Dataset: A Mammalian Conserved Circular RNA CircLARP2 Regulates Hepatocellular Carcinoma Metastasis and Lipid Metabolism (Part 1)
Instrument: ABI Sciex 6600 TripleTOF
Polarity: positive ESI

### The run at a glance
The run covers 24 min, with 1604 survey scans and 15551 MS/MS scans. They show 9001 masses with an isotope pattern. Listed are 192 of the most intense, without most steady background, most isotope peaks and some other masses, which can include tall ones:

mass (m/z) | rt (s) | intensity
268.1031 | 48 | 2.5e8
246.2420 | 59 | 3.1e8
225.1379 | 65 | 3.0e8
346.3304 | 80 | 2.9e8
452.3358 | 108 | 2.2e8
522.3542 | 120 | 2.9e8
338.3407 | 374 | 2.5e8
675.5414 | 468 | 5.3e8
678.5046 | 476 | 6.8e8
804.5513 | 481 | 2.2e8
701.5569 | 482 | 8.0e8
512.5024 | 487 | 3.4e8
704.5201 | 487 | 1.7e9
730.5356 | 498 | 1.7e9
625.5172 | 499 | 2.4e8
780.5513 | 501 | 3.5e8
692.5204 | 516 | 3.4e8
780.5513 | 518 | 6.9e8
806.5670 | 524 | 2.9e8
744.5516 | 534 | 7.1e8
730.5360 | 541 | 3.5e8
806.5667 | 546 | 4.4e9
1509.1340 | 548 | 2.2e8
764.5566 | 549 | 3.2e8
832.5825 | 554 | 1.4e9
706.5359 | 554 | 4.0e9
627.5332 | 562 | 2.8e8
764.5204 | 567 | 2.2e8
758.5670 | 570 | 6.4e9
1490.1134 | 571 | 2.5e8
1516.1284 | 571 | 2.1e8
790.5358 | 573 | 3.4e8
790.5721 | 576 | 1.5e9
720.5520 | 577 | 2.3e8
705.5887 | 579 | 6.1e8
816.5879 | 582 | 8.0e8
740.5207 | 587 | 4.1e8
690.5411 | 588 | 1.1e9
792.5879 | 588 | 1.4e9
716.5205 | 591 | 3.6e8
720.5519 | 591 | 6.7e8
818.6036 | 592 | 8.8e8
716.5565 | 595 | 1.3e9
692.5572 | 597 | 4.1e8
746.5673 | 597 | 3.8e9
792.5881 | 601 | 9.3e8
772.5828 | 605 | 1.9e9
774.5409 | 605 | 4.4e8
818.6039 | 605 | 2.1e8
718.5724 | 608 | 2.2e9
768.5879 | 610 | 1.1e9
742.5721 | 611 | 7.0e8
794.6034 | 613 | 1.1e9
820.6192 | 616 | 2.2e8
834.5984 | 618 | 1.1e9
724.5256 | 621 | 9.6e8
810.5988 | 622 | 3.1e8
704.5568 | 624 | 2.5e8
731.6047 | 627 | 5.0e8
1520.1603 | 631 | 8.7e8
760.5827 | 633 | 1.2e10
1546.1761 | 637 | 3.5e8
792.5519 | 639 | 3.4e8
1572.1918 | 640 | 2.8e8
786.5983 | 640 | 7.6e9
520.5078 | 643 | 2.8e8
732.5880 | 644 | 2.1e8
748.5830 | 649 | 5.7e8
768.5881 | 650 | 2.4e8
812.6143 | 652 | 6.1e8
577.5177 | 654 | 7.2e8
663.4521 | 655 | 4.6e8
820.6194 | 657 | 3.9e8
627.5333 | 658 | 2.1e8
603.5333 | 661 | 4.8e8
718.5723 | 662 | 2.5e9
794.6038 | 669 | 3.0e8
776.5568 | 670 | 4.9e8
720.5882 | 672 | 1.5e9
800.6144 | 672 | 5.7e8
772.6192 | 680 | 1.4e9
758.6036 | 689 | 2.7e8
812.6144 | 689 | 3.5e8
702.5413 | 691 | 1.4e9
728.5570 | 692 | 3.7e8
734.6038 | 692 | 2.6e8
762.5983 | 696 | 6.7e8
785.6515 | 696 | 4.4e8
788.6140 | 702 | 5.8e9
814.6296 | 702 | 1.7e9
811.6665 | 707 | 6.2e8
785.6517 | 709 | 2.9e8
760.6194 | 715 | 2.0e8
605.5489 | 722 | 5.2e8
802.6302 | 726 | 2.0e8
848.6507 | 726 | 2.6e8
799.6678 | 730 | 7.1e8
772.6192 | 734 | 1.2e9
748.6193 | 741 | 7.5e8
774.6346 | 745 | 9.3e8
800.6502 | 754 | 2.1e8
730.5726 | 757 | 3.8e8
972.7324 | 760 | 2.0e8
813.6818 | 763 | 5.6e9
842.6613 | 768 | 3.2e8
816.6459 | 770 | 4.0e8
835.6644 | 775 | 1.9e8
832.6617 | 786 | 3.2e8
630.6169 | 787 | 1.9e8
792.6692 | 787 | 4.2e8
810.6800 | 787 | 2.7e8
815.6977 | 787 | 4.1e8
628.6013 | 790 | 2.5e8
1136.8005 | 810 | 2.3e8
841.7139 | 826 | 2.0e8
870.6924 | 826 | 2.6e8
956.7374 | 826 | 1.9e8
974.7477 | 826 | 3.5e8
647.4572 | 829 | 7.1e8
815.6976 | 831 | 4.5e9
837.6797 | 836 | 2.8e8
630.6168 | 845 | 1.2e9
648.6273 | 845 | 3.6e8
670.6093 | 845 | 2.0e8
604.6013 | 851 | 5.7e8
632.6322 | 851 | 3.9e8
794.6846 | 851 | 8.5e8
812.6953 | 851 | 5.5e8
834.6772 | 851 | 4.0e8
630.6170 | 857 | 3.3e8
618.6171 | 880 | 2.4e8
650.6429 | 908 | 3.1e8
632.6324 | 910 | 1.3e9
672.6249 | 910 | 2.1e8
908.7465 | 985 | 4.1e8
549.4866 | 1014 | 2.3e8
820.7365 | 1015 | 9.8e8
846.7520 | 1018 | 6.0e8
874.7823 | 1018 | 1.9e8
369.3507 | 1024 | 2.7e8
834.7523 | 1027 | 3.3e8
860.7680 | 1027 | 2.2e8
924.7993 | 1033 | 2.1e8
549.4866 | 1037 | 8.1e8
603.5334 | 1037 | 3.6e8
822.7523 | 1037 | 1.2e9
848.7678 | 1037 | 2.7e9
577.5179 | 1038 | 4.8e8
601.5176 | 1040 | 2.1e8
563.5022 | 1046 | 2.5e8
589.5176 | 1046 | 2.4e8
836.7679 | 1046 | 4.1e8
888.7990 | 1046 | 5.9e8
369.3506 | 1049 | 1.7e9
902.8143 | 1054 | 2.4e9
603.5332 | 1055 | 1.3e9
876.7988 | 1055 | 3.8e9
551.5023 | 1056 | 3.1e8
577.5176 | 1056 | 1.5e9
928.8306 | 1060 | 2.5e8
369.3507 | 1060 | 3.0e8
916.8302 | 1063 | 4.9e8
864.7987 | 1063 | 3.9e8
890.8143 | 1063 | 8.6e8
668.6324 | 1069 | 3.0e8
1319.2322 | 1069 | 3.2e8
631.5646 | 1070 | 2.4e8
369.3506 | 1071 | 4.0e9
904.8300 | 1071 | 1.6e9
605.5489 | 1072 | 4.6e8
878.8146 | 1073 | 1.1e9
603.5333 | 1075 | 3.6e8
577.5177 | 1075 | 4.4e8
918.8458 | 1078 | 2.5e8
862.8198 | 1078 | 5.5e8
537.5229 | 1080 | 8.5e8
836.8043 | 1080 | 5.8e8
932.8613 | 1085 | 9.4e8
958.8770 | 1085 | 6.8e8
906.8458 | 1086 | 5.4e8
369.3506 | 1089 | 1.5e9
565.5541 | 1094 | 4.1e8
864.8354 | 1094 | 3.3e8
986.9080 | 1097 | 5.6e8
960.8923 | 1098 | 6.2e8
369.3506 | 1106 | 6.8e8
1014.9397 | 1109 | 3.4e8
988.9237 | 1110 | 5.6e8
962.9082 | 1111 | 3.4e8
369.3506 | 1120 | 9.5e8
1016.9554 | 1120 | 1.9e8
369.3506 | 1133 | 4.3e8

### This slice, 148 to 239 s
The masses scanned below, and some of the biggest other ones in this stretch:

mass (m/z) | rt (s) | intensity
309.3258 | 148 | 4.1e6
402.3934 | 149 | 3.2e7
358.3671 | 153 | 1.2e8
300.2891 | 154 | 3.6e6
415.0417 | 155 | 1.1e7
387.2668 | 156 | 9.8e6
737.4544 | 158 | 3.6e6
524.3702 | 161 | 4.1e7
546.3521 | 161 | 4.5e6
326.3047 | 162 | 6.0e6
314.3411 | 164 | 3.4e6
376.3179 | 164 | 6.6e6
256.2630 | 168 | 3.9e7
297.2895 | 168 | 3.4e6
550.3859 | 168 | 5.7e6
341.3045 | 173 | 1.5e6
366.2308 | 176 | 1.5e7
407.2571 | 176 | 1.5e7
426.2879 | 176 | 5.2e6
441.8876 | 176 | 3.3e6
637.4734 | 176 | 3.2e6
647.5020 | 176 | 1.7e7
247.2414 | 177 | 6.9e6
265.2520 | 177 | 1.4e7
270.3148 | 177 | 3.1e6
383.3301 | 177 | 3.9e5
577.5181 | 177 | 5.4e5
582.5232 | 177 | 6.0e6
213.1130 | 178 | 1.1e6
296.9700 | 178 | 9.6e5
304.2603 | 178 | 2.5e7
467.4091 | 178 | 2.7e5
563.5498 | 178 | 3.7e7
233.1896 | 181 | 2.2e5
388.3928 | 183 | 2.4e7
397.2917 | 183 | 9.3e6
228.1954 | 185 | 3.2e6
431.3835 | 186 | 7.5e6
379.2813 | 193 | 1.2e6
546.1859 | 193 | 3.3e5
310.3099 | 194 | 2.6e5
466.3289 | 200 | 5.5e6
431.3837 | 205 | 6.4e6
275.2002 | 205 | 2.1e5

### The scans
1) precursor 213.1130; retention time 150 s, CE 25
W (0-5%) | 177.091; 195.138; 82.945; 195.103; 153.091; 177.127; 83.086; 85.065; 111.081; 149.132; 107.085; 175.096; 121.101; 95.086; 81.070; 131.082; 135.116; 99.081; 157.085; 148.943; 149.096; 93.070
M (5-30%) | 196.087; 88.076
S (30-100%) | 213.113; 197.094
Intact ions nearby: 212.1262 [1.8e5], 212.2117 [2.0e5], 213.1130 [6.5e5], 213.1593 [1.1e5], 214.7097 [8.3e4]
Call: Likely formula C12H12N4 ([M+H]+, ion C12H13N4+).
Chance of each structure for C12H12N4 [M+H]+: carbazole-3,6,9-triamine, Nc1ccc2c(c1)c1cc(N)ccc1n2N 13%; carbazole-2,7,9-triamine, Nc1ccc2c3ccc(N)cc3n(N)c2c1 10%; 5,10-dihydrophenazine-2,8-diamine, Nc1ccc2c(c1)Nc1cc(N)ccc1N2 5%; biphenylene-2,3,6,7-tetramine, Nc1cc2c(cc1N)-c1cc(N)c(N)cc1-2 5%; none of these 67%
Assigned peaks: m/z 196.087 C12H10N3+; m/z 197.094 C12H11N3+•; m/z 213.113 C12H13N4+ (precursor)

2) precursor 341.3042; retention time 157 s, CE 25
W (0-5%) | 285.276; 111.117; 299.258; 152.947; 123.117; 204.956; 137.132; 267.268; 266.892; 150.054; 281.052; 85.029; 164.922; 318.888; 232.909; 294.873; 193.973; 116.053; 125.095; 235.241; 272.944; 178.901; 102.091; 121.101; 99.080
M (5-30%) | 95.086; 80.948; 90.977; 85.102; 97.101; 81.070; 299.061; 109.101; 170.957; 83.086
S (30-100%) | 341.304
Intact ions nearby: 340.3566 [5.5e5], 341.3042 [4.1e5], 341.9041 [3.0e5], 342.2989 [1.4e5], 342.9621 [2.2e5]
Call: Losses from the precursor: C3H6 to 299.258. Fragments with one fitting formula: 137.132 C10H17+, 123.117 C9H15+, 121.101 C9H13+, 111.117 C8H15+, 109.101 C8H13+, 99.080 C6H11O+, 97.101 C7H13+, 95.086 C7H11+, 85.102 C6H13+, 85.029 C4H5O2+, 83.086 C6H11+, 81.070 C6H9+. Formula: undetermined. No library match.

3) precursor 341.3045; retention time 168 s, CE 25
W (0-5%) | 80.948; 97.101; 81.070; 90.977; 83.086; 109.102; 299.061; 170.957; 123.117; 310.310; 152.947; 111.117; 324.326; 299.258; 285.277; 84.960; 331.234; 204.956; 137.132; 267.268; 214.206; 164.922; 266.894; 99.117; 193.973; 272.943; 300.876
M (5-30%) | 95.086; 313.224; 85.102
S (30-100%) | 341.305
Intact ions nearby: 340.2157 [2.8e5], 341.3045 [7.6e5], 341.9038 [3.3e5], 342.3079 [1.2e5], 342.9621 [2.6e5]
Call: Tentative composition C21H41O3+. A better scan would help confirm this.

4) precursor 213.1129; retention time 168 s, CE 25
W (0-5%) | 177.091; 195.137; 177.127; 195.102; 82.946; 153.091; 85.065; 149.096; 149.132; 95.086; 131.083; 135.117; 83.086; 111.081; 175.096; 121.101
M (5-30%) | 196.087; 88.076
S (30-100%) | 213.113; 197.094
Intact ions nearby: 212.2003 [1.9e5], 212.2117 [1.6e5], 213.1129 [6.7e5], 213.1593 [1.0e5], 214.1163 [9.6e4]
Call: Likely formula C12H12N4 ([M+H]+, ion C12H13N4+).
Chance of each structure for C12H12N4 [M+H]+: carbazole-3,6,9-triamine, Nc1ccc2c(c1)c1cc(N)ccc1n2N 13%; carbazole-2,7,9-triamine, Nc1ccc2c3ccc(N)cc3n(N)c2c1 10%; 5,10-dihydrophenazine-2,8-diamine, Nc1ccc2c(c1)Nc1cc(N)ccc1N2 5%; biphenylene-2,3,6,7-tetramine, Nc1cc2c(cc1N)-c1cc(N)c(N)cc1-2 5%; none of these 67%
Assigned peaks: m/z 196.087 C12H10N3+; m/z 197.094 C12H11N3+•; m/z 213.113 C12H13N4+ (precursor)

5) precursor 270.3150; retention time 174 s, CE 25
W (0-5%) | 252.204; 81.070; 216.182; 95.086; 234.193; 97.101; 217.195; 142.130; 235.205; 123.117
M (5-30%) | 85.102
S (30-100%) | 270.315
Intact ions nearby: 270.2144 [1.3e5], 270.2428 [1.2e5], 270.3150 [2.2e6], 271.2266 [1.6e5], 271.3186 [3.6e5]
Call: The ion is C18H40N+.
Assigned peaks: m/z 85.102 C6H13+; m/z 97.101 C7H13+; m/z 270.315 C18H40N+ (precursor)

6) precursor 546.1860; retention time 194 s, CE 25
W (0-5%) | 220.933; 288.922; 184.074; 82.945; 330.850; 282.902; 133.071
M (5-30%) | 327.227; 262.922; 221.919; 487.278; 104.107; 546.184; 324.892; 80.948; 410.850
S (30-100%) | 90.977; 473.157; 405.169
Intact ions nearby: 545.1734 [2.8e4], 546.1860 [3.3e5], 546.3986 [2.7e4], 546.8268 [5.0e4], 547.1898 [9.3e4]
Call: Losses from the precursor: C2H8NO4P to 405.169. Fragments with one fitting formula: 104.107 C5H14NO+. Formula: undetermined. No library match.

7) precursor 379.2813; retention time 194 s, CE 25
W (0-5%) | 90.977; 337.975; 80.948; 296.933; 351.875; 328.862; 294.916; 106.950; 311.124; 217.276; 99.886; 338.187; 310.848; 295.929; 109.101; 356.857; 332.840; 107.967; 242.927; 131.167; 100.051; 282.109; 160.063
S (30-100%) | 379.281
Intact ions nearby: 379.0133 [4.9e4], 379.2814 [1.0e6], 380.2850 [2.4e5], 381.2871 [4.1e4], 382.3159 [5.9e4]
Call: Fragments with one fitting formula: 109.101 C8H13+, 100.051 C3H6N3O+. Formula: undetermined. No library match.

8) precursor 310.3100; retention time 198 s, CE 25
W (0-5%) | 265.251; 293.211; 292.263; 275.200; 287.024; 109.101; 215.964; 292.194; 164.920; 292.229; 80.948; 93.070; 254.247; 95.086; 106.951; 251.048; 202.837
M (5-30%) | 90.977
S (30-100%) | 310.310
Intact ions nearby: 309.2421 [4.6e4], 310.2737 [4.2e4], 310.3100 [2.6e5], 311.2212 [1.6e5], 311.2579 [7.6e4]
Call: Tentative composition C20H40NO+. The call may need more than this one scan.

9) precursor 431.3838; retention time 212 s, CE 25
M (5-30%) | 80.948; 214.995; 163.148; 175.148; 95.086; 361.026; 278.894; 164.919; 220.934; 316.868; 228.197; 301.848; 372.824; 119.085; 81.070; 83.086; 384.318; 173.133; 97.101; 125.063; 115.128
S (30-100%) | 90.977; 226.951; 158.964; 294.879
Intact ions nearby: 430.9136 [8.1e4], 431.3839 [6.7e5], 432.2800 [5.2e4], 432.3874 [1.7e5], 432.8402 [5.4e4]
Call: Fragments with one fitting formula: 173.133 C13H17+, 97.101 C7H13+, 95.086 C7H11+, 83.086 C6H11+, 81.070 C6H9+. Formula: undetermined. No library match.

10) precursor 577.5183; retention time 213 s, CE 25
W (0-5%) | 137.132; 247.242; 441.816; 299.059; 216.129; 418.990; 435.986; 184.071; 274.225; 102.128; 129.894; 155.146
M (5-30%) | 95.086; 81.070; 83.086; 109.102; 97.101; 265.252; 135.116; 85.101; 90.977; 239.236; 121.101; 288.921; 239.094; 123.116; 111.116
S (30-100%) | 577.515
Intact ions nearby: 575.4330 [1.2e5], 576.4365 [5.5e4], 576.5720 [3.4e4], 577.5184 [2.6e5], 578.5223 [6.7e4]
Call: Fragments with one fitting formula: 137.132 C10H17+, 109.102 C8H13+, 102.128 C6H16N+, 97.101 C7H13+, 95.086 C7H11+, 85.101 C6H13+, 83.086 C6H11+, 81.070 C6H9+. Formula: undetermined. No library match.

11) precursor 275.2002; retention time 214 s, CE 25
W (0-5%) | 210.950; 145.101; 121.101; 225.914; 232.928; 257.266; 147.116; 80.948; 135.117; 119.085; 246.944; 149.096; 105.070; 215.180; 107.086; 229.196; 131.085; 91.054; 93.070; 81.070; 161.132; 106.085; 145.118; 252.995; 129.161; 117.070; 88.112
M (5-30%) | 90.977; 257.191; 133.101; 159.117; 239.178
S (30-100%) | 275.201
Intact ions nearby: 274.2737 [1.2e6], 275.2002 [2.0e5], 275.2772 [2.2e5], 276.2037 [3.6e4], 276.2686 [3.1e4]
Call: The ion is C18H27O2+. The spectrum may be mixed.
Assigned peaks: m/z 81.070 C6H9+; m/z 91.054 C7H7+; m/z 93.070 C7H9+; m/z 105.070 C8H9+; m/z 107.086 C8H11+; m/z 117.070 C9H9+; m/z 119.085 C9H11+; m/z 121.101 C9H13+; m/z 131.085 C10H11+; m/z 133.101 C10H13+; m/z 135.117 C10H15+; m/z 145.101 C11H13+; m/z 147.116 C11H15+; m/z 149.096 C10H13O+; m/z 159.117 C12H15+; m/z 161.132 C12H17+; m/z 215.180 C16H23+; m/z 229.196 C17H25+; m/z 257.191 C18H25O+; m/z 275.201 C18H27O2+ (precursor)

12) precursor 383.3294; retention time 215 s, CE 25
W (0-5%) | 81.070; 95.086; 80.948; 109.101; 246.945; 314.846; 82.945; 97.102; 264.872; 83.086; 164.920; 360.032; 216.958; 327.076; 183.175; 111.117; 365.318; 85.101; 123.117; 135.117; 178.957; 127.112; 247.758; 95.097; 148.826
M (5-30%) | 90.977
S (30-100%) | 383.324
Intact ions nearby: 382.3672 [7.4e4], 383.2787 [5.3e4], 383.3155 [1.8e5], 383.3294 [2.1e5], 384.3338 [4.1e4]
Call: Fragments with one fitting formula: 135.117 C10H15+, 123.117 C9H15+, 111.117 C8H15+, 109.101 C8H13+, 97.102 C7H13+, 95.086 C7H11+, 85.101 C6H13+, 83.086 C6H11+, 81.070 C6H9+. Formula: undetermined. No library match. The spectrum may be mixed.

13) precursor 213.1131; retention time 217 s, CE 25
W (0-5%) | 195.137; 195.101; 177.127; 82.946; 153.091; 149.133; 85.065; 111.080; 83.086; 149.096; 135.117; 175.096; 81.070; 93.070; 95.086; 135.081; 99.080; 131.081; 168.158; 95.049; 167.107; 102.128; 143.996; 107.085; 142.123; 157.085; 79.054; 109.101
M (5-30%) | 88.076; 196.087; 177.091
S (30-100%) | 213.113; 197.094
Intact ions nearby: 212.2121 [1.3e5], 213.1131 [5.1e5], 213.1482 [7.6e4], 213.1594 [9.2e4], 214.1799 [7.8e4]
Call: Likely formula C12H12N4 ([M+H]+, ion C12H13N4+).
Chance of each structure for C12H12N4 [M+H]+: carbazole-3,6,9-triamine, Nc1ccc2c(c1)c1cc(N)ccc1n2N 13%; carbazole-2,7,9-triamine, Nc1ccc2c3ccc(N)cc3n(N)c2c1 10%; 5,10-dihydrophenazine-2,8-diamine, Nc1ccc2c(c1)Nc1cc(N)ccc1N2 5%; biphenylene-2,3,6,7-tetramine, Nc1cc2c(cc1N)-c1cc(N)c(N)cc1-2 5%; none of these 67%
Assigned peaks: m/z 196.087 C12H10N3+; m/z 197.094 C12H11N3+•; m/z 213.113 C12H13N4+ (precursor)

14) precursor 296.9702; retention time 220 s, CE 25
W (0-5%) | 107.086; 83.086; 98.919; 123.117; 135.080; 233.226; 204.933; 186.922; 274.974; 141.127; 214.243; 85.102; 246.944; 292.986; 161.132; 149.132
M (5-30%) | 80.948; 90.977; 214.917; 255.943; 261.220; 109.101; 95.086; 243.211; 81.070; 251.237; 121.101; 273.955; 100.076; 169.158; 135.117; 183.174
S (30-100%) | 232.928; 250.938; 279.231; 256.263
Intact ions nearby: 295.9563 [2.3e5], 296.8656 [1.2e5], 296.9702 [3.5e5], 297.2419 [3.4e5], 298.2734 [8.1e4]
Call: Fragments with one fitting formula: 95.086 C7H11+, 81.070 C6H9+. Formula: undetermined. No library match. The spectrum may be mixed.

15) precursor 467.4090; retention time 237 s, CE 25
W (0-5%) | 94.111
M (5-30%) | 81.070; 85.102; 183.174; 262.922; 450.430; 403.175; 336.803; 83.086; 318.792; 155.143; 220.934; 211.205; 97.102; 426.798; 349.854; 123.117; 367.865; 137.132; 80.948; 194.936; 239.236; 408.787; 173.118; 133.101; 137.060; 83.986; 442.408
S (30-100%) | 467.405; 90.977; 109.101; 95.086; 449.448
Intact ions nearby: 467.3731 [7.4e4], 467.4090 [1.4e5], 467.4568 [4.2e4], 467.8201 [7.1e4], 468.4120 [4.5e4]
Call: Fragments with one fitting formula: 173.118 C9H17O3+, 155.143 C10H19O+, 133.101 C10H13+, 123.117 C9H15+, 109.101 C8H13+, 97.102 C7H13+, 95.086 C7H11+, 85.102 C6H13+, 83.086 C6H11+, 81.070 C6H9+. Formula: undetermined. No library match. The spectrum may be mixed.

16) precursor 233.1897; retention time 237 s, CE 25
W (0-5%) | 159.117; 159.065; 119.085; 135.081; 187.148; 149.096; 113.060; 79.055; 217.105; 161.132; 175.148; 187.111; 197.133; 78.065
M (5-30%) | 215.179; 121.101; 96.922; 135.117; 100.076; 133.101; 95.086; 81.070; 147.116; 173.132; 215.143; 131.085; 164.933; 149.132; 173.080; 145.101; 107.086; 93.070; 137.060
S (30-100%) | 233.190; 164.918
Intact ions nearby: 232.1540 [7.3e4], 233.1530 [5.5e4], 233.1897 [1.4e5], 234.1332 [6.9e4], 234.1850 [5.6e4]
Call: The ion is C16H25O+.
Assigned peaks: m/z 79.055 C6H7+; m/z 81.070 C6H9+; m/z 93.070 C7H9+; m/z 95.086 C7H11+; m/z 107.086 C8H11+; m/z 119.085 C9H11+; m/z 121.101 C9H13+; m/z 131.085 C10H11+; m/z 133.101 C10H13+; m/z 135.081 C9H11O+; m/z 135.117 C10H15+; m/z 145.101 C11H13+; m/z 147.116 C11H15+; m/z 149.096 C10H13O+; m/z 149.132 C11H17+; m/z 159.117 C12H15+; m/z 161.132 C12H17+; m/z 173.132 C13H17+; m/z 175.148 C13H19+; m/z 187.148 C14H19+; m/z 215.179 C16H23+; m/z 233.190 C16H25O+ (precursor)

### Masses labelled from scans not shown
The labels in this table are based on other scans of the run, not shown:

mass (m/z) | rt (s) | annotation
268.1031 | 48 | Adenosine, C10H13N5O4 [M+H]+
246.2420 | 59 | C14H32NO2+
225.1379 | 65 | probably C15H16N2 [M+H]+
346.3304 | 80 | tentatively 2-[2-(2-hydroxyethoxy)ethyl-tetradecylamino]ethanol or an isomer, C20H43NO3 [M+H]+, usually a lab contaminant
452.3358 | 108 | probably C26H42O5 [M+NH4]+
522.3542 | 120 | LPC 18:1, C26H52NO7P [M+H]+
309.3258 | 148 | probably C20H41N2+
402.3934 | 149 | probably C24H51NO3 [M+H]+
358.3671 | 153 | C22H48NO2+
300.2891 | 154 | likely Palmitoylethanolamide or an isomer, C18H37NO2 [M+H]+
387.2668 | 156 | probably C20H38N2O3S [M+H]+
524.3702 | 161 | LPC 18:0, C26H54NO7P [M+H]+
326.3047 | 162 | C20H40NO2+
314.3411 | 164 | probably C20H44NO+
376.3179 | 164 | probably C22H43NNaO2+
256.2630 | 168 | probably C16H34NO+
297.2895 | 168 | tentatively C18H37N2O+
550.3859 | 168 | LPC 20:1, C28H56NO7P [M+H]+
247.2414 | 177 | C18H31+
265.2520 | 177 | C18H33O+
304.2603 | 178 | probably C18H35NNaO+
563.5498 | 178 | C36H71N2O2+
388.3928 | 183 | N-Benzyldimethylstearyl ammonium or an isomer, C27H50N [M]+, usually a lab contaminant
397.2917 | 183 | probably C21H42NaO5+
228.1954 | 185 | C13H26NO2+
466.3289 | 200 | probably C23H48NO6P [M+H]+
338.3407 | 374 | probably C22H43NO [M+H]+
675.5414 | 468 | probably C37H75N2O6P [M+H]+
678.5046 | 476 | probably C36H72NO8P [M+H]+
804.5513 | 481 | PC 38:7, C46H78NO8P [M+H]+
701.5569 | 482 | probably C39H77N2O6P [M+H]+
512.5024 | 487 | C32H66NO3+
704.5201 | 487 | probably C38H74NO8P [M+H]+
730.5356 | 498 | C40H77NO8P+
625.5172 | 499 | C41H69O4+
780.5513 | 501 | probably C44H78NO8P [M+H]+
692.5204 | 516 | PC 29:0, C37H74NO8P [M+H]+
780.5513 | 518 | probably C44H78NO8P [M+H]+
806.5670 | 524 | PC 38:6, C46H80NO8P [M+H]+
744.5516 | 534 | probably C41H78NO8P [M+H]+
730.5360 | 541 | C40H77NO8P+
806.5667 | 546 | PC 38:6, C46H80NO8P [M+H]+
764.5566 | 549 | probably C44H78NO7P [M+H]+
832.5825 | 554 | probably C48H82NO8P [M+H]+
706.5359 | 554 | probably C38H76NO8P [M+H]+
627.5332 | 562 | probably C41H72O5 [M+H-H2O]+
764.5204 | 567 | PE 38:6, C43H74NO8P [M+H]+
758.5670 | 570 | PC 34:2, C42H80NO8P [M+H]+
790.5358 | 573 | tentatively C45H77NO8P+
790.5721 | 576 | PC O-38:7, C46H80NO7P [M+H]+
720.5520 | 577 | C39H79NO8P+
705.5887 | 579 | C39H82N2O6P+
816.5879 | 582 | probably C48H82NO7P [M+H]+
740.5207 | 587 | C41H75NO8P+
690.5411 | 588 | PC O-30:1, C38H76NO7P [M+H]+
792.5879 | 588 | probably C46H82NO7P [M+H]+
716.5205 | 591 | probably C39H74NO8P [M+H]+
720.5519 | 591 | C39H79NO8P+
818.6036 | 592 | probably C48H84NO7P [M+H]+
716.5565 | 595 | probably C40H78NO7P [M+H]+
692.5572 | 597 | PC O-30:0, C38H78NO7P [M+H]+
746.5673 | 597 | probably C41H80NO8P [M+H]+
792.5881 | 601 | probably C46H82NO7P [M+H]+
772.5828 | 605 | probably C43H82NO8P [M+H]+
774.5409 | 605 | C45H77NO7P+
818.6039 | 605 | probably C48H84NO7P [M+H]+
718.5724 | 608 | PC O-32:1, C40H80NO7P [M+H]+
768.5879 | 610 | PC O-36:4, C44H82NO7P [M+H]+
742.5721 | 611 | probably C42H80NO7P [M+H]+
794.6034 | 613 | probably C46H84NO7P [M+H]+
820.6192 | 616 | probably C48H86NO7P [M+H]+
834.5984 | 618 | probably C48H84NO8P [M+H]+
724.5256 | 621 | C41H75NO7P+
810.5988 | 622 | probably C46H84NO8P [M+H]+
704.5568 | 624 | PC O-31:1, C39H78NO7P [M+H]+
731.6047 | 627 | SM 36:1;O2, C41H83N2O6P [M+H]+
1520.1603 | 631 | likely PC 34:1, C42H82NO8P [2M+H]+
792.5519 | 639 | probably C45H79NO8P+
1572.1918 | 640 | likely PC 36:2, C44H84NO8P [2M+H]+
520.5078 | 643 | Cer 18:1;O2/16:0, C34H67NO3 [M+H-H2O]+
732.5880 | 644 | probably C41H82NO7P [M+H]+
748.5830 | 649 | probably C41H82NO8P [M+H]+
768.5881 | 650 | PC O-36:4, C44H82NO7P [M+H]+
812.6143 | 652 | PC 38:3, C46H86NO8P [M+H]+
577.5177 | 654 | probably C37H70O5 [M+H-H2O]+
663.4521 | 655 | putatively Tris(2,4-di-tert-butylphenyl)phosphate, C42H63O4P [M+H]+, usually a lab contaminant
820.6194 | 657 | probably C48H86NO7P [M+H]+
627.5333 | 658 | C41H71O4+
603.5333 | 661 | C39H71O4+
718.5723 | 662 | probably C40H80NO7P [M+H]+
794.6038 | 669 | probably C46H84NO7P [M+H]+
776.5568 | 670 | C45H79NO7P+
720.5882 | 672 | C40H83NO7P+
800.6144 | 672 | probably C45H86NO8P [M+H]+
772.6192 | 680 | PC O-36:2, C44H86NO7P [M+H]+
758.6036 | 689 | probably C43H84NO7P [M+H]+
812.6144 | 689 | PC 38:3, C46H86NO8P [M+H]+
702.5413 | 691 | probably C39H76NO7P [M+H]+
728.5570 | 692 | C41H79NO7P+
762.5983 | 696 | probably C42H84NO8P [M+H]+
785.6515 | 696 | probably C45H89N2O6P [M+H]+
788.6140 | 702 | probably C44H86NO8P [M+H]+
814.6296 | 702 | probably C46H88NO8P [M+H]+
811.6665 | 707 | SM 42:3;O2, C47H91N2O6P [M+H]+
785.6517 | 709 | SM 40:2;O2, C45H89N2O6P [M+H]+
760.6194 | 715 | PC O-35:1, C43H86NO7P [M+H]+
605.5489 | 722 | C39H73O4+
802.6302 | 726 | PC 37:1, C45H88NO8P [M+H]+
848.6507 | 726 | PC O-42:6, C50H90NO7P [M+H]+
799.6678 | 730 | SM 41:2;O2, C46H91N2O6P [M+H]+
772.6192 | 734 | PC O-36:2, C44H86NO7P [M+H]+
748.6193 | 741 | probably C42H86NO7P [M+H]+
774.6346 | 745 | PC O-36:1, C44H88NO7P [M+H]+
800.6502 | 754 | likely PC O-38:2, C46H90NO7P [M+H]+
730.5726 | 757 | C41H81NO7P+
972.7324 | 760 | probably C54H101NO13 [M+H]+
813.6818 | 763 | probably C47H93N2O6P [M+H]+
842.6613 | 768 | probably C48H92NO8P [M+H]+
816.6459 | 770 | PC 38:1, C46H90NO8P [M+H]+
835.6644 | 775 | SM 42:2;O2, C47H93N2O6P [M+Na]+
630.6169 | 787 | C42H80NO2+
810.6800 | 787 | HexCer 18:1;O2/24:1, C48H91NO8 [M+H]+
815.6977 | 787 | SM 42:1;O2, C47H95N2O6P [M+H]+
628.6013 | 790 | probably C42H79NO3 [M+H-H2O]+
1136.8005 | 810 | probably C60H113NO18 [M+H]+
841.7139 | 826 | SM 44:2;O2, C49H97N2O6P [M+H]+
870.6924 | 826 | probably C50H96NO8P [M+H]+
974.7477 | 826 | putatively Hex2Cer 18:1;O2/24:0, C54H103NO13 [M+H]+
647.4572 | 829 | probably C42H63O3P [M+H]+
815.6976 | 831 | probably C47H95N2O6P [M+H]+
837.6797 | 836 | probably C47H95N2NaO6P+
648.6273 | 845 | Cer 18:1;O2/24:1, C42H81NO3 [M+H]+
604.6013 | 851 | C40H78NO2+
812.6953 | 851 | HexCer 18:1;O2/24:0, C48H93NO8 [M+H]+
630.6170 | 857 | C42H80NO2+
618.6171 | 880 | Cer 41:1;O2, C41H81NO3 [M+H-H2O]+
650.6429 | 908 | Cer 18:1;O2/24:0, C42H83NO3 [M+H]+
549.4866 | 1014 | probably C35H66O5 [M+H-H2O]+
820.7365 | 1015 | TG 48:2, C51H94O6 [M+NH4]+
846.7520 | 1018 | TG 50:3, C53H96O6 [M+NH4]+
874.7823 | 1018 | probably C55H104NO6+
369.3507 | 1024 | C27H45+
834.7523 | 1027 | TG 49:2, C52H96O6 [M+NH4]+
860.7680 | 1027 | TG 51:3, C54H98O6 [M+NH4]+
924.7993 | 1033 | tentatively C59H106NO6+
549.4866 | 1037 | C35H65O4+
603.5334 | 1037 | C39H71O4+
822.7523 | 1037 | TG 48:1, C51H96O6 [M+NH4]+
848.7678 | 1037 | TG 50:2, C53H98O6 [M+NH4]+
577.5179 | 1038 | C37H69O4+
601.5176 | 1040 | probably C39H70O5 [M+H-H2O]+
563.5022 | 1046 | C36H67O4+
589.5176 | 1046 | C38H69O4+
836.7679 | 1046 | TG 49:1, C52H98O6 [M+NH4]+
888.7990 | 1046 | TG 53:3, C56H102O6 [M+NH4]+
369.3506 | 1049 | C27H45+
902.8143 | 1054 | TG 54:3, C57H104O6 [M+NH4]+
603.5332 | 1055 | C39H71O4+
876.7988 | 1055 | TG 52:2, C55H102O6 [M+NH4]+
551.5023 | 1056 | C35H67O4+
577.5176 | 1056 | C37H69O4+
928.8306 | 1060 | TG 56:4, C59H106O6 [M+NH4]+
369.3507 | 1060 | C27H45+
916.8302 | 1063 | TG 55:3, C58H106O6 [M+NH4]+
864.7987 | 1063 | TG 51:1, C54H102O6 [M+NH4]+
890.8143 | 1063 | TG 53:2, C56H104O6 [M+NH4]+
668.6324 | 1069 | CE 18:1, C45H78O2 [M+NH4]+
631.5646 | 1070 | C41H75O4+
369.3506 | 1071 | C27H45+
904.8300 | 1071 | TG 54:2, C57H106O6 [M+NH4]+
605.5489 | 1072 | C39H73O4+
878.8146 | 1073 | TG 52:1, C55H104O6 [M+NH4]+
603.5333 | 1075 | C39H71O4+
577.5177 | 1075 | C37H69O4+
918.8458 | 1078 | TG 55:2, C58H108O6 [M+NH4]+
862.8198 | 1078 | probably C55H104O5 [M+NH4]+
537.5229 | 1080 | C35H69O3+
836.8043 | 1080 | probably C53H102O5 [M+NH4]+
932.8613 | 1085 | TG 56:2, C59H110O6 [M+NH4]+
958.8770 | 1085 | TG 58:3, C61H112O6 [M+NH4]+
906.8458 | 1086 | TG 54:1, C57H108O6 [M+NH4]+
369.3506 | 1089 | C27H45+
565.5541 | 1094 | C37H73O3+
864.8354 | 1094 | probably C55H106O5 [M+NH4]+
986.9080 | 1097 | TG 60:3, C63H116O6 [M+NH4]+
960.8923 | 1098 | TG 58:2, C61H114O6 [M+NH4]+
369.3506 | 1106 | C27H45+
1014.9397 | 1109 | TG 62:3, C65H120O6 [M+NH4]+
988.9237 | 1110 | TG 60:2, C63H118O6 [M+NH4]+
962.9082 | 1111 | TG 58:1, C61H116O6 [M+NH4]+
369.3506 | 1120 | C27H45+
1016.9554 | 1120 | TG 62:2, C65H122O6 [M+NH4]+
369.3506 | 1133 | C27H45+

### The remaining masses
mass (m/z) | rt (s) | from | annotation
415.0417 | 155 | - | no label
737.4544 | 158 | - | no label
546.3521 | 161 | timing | probably [M+Na]+ of the molecule that gives 524.3702 (LPC 18:0)
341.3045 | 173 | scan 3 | tentatively C21H41O3+
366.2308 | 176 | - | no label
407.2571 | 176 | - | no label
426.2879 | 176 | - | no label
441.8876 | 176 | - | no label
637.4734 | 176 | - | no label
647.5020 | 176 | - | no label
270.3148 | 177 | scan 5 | C18H40N+
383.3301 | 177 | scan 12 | no label
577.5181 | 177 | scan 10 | no label
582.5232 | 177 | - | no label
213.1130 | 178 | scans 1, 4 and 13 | probably C12H12N4 [M+H]+
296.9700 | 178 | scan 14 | no label
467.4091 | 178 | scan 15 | no label
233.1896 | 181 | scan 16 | C16H25O+
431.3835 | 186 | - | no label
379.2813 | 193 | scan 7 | no label
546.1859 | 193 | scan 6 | no label
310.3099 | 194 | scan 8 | tentatively C20H40NO+
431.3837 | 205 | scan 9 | no label
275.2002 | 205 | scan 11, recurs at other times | C18H27O2+ (the spectrum may be mixed) (perhaps background, or a peak's tail)
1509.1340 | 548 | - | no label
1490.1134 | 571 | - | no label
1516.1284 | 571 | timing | probably [2M+H]+ of the molecule that gives 758.5670 (PC 34:2)
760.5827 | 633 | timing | probably [M+H]+ of the molecule that gives 1520.1603 (likely PC 34:1)
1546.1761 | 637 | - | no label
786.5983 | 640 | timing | probably [M+H]+ of the molecule that gives 1572.1918 (likely PC 36:2)
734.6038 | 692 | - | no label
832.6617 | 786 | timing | probably [M+Na]+ of the molecule that gives 810.6800 (HexCer 18:1;O2/24:1)
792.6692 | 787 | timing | probably [M+H-H2O]+ of the molecule that gives 810.6800 (HexCer 18:1;O2/24:1)
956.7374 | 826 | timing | probably [M+H-H2O]+ of the molecule that gives 974.7477 (putatively Hex2Cer 18:1;O2/24:0)
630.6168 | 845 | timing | probably [M+H-H2O]+ of the molecule that gives 648.6273 (Cer 18:1;O2/24:1)
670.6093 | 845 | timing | probably [M+Na]+ of the molecule that gives 648.6273 (Cer 18:1;O2/24:1)
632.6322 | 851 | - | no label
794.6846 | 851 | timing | probably [M+H-H2O]+ of the molecule that gives 812.6953 (HexCer 18:1;O2/24:0)
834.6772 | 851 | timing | probably [M+Na]+ of the molecule that gives 812.6953 (HexCer 18:1;O2/24:0)
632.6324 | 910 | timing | probably [M+H-H2O]+ of the molecule that gives 650.6429 (Cer 18:1;O2/24:0)
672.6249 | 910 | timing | probably [M+Na]+ of the molecule that gives 650.6429 (Cer 18:1;O2/24:0)
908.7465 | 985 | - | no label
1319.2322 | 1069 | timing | probably [2M+NH4]+ of the molecule that gives 668.6324 (CE 18:1)

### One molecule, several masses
- At 161 s, 2 masses probably come from one molecule, LPC 18:0 (C26H54NO7P): 524.3702 [M+H]+ and 546.3521 [M+Na]+.
- At 570 s, 2 masses probably come from one molecule, PC 34:2 (C42H80NO8P): 758.5670 [M+H]+ and 1516.1284 [2M+H]+.
- At 631 s, 2 masses probably come from one molecule, likely PC 34:1 (C42H82NO8P): 1520.1603 [2M+H]+ and 760.5827 [M+H]+.
- At 640 s, 2 masses probably come from one molecule, likely PC 36:2 (C44H84NO8P): 1572.1918 [2M+H]+ and 786.5983 [M+H]+.
- At 787 s, 3 masses probably come from one molecule, HexCer 18:1;O2/24:1 (C48H91NO8): 810.6800 [M+H]+, 832.6617 [M+Na]+ and 792.6692 [M+H-H2O]+.
- At 826 s, 2 masses probably come from one molecule, putatively Hex2Cer 18:1;O2/24:0 (C54H103NO13): 974.7477 [M+H]+ and 956.7374 [M+H-H2O]+.
- At 845 s, 3 masses probably come from one molecule, Cer 18:1;O2/24:1 (C42H81NO3): 648.6273 [M+H]+, 670.6093 [M+Na]+ and 630.6168 [M+H-H2O]+.
- At 851 s, 3 masses probably come from one molecule, HexCer 18:1;O2/24:0 (C48H93NO8): 812.6953 [M+H]+, 834.6772 [M+Na]+ and 794.6846 [M+H-H2O]+.
- At 908 s, 3 masses probably come from one molecule, Cer 18:1;O2/24:0 (C42H83NO3): 650.6429 [M+H]+, 672.6249 [M+Na]+ and 632.6324 [M+H-H2O]+.
- At 1069 s, 2 masses probably come from one molecule, CE 18:1 (C45H78O2): 668.6324 [M+NH4]+ and 1319.2322 [2M+NH4]+.